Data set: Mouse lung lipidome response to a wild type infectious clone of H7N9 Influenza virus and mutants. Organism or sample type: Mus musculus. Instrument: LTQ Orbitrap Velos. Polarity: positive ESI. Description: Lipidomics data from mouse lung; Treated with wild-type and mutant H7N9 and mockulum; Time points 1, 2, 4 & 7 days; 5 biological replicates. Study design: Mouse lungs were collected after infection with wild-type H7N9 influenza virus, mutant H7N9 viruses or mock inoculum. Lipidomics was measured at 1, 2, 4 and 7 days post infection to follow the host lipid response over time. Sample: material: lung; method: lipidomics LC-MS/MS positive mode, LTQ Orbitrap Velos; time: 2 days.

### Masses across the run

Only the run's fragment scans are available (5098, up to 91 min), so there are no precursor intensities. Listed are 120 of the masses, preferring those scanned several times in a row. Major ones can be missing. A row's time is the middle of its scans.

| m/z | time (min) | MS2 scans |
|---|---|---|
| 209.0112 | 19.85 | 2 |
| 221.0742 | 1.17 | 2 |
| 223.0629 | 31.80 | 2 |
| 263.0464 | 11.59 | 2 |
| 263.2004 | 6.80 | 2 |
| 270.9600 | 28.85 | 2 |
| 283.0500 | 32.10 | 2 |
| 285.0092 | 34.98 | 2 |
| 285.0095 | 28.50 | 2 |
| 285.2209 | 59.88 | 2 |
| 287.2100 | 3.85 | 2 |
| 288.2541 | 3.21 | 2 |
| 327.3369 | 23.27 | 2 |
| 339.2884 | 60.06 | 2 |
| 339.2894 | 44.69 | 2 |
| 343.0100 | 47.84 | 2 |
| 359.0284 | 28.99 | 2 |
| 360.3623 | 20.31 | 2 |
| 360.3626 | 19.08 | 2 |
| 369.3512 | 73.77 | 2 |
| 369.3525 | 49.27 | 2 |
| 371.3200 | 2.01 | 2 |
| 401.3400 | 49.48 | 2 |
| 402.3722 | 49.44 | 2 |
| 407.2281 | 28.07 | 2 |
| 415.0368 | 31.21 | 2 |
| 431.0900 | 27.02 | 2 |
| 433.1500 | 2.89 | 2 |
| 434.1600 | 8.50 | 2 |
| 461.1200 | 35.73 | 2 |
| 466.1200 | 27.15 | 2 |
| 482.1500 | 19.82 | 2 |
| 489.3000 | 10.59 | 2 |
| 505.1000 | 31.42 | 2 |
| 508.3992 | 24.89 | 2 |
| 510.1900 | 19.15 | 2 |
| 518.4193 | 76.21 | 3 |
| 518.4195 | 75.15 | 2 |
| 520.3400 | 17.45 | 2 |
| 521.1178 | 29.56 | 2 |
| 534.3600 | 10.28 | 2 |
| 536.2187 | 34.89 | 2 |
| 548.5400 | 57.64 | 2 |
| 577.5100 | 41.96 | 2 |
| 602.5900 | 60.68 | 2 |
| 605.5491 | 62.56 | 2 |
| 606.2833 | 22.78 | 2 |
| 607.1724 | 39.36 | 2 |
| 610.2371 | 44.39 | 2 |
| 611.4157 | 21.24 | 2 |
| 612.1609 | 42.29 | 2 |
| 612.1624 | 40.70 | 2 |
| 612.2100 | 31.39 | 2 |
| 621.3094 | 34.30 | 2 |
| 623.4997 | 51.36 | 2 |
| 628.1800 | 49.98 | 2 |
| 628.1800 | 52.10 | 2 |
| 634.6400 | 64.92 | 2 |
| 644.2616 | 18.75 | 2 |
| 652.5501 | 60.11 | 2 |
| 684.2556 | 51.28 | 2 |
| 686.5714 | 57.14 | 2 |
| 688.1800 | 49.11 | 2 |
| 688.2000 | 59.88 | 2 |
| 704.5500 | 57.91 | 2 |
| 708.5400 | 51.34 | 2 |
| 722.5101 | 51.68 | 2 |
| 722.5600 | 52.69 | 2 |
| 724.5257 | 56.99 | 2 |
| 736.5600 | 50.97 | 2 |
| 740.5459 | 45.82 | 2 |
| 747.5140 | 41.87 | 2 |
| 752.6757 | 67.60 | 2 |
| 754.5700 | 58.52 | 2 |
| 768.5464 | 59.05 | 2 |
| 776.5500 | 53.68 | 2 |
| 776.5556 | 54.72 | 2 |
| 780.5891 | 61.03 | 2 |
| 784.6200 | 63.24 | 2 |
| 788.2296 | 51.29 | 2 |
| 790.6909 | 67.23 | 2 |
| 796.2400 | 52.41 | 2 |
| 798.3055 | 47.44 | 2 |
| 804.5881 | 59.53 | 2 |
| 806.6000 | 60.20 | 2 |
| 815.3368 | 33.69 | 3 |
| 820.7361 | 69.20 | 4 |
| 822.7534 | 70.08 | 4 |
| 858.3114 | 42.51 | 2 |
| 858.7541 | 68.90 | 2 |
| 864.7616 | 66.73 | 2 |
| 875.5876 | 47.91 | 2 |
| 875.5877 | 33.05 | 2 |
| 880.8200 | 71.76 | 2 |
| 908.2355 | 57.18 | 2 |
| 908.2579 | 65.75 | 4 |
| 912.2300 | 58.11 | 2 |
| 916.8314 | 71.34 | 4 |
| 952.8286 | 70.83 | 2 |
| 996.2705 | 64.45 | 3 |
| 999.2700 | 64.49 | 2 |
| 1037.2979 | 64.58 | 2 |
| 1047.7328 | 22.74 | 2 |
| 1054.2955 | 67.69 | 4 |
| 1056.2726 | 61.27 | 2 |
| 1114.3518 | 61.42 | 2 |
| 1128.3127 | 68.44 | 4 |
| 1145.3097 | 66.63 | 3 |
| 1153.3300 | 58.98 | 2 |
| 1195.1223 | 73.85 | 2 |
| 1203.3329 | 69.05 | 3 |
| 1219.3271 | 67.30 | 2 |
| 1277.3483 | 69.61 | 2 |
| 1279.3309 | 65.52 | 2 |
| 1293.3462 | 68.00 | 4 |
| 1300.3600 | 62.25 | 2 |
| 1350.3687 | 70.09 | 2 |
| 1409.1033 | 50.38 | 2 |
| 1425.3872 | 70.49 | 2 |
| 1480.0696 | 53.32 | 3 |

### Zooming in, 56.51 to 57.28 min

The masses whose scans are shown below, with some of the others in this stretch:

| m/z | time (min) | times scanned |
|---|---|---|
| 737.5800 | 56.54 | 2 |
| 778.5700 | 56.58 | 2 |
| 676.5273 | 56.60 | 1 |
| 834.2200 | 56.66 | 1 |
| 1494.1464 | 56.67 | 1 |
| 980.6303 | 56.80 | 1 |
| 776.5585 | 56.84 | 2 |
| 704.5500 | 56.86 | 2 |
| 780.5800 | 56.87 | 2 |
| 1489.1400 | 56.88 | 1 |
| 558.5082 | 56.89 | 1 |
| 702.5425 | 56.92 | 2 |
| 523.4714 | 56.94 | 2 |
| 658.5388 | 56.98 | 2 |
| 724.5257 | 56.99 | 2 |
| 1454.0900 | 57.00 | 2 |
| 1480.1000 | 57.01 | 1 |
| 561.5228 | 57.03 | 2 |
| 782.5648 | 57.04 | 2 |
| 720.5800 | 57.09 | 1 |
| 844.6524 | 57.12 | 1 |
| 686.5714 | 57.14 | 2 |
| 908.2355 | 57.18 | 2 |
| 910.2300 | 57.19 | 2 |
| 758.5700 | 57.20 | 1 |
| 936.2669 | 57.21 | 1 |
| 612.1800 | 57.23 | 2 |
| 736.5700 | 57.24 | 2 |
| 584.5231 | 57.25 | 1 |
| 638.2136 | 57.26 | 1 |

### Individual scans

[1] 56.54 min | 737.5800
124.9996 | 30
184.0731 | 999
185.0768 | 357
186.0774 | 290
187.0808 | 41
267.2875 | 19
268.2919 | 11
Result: Formula candidates: C39H82N2O8P+, score 0.28. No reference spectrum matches.

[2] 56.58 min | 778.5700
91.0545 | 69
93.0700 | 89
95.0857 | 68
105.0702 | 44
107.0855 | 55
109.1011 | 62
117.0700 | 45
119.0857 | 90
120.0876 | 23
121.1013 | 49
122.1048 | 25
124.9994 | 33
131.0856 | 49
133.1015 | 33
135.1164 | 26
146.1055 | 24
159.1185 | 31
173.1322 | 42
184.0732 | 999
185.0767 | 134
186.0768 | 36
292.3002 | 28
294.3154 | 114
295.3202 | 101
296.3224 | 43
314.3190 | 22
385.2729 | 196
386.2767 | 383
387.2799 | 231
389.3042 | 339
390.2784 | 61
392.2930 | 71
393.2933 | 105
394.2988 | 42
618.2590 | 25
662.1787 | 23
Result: Best ion formula, uncertain: C45H81NO7P+. This scan alone may not settle the call. Confidence 0.73.
Peak assignments:
91.0545: C7H7+
93.0700: C7H9+
95.0857: C7H11+
105.0702: C8H9+
107.0855: C8H11+
109.1011: C8H13+
117.0700: C9H9+
119.0857: C9H11+
121.1013: C9H13+
131.0856: C10H11+
173.1322: C13H17+
184.0732: C5H15NO4P+
294.3154: C20H40N+
389.3042: C25H41O3+

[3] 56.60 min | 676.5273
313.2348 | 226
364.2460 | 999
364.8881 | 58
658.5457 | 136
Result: Best ion formula, uncertain: C37H75NO7P+. This scan alone may not settle the call.

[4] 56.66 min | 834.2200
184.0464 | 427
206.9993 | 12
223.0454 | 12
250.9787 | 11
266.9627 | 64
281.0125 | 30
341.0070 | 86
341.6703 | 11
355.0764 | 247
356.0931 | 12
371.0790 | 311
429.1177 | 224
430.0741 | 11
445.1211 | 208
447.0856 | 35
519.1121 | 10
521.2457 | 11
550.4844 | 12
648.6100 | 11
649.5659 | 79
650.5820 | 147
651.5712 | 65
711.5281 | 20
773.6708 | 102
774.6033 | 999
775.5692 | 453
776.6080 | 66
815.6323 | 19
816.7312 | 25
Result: Reads as siloxane background ion. This scan alone may not settle the call. Confidence 0.93.

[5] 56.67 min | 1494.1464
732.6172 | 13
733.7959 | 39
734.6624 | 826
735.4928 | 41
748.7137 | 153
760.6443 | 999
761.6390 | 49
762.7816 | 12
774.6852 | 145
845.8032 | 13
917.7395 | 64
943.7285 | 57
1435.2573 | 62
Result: Best ion formula, uncertain: C80H164N2NaO16P2+. This ion alone may not settle the call. Some main peaks are unassigned, so the spectrum may be mixed.

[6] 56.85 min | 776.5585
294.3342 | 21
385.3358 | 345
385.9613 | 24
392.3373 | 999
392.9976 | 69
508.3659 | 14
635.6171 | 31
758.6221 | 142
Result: The ion is C45H79NO7P+. This scan alone may not settle the call.

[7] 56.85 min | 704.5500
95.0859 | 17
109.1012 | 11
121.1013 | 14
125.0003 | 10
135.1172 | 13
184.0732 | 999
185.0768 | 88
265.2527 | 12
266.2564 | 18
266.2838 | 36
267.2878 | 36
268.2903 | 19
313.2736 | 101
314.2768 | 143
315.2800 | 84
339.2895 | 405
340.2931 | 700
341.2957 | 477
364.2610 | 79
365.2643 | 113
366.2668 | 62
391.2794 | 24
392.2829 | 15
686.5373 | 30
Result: Likely the lipid PE O-34:2 (C39H76NO7P, [M+H]+). What was isolated is the M+2 isotope of that ion. Confidence 0.74.

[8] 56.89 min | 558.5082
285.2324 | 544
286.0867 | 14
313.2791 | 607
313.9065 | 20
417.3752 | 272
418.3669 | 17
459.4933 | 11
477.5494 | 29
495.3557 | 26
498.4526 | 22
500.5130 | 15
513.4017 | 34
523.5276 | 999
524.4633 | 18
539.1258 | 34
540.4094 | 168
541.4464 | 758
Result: Best ion formula, uncertain: C33H68NO5+. Some main peaks are unassigned, so the spectrum may be mixed.

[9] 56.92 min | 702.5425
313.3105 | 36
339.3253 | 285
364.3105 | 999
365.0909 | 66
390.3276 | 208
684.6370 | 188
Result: Best ion formula, uncertain: C39H77NO7P+. Confidence 0.72. Likely class: Glycerophospholipids.
Peak assignments:
339.3253: C22H43O2+

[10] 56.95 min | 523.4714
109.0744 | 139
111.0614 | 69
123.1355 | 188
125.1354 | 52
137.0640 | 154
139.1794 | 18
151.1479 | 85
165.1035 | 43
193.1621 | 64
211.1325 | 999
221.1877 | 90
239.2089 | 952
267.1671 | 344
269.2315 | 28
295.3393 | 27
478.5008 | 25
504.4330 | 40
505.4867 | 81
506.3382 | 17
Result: The ion is C33H63O4+. This scan alone may not settle the call.

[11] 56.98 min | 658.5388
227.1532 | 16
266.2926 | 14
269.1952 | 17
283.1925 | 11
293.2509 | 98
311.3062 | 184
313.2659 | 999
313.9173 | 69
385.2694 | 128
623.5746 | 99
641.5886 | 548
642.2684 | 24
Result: The ion is C41H72NO5+. This scan alone may not settle the call. Some main peaks are unassigned, so the spectrum may be mixed.

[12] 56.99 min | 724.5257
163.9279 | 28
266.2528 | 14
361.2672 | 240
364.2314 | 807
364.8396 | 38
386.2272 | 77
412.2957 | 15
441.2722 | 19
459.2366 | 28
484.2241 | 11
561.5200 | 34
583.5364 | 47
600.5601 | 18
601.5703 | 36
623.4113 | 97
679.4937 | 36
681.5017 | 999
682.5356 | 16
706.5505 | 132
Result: Best ion formula, uncertain: C39H76NNaO7P+. This ion alone may not settle the call.

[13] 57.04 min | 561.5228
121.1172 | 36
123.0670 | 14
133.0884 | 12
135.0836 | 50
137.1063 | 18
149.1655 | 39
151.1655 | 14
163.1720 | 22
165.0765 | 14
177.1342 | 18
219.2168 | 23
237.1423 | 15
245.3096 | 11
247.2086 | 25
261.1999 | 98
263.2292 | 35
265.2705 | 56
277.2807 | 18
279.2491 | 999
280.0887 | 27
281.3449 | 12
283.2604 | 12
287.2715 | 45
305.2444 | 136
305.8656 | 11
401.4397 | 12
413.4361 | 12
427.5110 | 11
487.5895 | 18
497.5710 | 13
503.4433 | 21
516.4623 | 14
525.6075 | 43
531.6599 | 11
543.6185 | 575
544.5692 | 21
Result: Best ion formula, uncertain: C37H69O3+. This scan alone may not settle the call. Some main peaks are unassigned, so the spectrum may be mixed.

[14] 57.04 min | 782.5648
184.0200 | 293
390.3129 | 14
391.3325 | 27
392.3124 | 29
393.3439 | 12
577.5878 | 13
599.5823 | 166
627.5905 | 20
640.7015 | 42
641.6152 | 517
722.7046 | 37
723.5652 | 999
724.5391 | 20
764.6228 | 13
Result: [M+Na]+ of PC 34:1, C42H82NO8P. This scan alone may not settle the call. Confidence 0.90.
Peak assignments:
723.5652: C41H81NaO6P+ (CHNO2 lost)

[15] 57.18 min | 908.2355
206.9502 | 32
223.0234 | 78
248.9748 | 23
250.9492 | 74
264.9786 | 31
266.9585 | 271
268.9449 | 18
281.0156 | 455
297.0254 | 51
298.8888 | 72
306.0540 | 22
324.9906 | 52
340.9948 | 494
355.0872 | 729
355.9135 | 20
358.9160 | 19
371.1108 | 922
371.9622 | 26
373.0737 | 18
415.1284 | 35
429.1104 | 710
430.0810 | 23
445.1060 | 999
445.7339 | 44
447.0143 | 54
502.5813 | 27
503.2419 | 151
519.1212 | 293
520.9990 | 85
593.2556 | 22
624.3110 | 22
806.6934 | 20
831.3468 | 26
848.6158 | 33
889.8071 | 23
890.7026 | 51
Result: Reads as siloxane background ion. This scan alone may not settle the call. Confidence 0.93.

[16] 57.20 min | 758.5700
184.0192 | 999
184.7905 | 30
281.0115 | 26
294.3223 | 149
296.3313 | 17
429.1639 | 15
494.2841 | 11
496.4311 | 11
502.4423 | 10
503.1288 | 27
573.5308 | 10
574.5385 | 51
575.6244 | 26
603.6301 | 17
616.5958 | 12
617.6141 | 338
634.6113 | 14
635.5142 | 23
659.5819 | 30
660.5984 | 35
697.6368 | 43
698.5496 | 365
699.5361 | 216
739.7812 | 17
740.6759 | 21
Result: Best ion formula, uncertain: C42H81NO8P+. This scan alone may not settle the call. Some main peaks are unassigned, so the spectrum may be mixed.

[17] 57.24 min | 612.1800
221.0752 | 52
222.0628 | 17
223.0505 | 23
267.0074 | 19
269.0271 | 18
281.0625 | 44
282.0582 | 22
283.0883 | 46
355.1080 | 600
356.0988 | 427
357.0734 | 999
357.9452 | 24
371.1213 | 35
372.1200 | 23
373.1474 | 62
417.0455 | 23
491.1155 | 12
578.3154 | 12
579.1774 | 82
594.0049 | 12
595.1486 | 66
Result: Reads as siloxane background ion. This scan alone may not settle the call. Confidence 0.93.

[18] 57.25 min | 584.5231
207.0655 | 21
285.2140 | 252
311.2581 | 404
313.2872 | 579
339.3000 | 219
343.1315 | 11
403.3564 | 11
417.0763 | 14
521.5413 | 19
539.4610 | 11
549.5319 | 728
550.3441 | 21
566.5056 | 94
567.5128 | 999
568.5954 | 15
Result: Best ion formula, uncertain: C35H70NO5+. Some main peaks are unassigned, so the spectrum may be mixed.

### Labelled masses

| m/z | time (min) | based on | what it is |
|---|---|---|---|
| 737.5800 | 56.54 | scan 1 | unknown |
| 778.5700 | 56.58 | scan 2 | tentatively C45H81NO7P+ |
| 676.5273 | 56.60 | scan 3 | tentatively C37H75NO7P+ |
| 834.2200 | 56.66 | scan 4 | probably a siloxane background ion |
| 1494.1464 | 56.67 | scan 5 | tentatively C80H164N2NaO16P2+ (the spectrum may be mixed) |
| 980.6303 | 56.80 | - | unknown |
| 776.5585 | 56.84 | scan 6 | probably C45H79NO7P+ |
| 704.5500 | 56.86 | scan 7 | perhaps an isotope peak of C39H77NO7P+ |
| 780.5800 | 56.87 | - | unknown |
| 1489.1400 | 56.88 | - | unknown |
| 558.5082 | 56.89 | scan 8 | tentatively C33H68NO5+ (the spectrum may be mixed) |
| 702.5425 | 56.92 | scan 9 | tentatively C39H77NO7P+ |
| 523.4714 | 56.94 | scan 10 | probably C33H63O4+ |
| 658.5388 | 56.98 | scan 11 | probably C41H72NO5+ (the spectrum may be mixed) |
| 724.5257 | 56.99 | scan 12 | tentatively C39H76NNaO7P+ |
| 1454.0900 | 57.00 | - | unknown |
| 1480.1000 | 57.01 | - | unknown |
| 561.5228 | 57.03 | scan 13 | tentatively C37H69O3+ (the spectrum may be mixed) |
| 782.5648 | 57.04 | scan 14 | likely PC 34:1, C42H82NO8P [M+Na]+ |
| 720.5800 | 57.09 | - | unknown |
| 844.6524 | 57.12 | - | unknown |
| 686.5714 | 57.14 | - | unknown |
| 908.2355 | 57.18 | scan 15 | probably a siloxane background ion |
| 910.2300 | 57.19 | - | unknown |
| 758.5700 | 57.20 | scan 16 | tentatively C42H81NO8P+ (the spectrum may be mixed) |
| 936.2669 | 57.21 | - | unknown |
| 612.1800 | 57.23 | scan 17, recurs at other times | probably a siloxane background ion (perhaps background, or a peak's tail) |
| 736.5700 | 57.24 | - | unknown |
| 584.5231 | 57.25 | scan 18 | tentatively C35H70NO5+ (the spectrum may be mixed) |
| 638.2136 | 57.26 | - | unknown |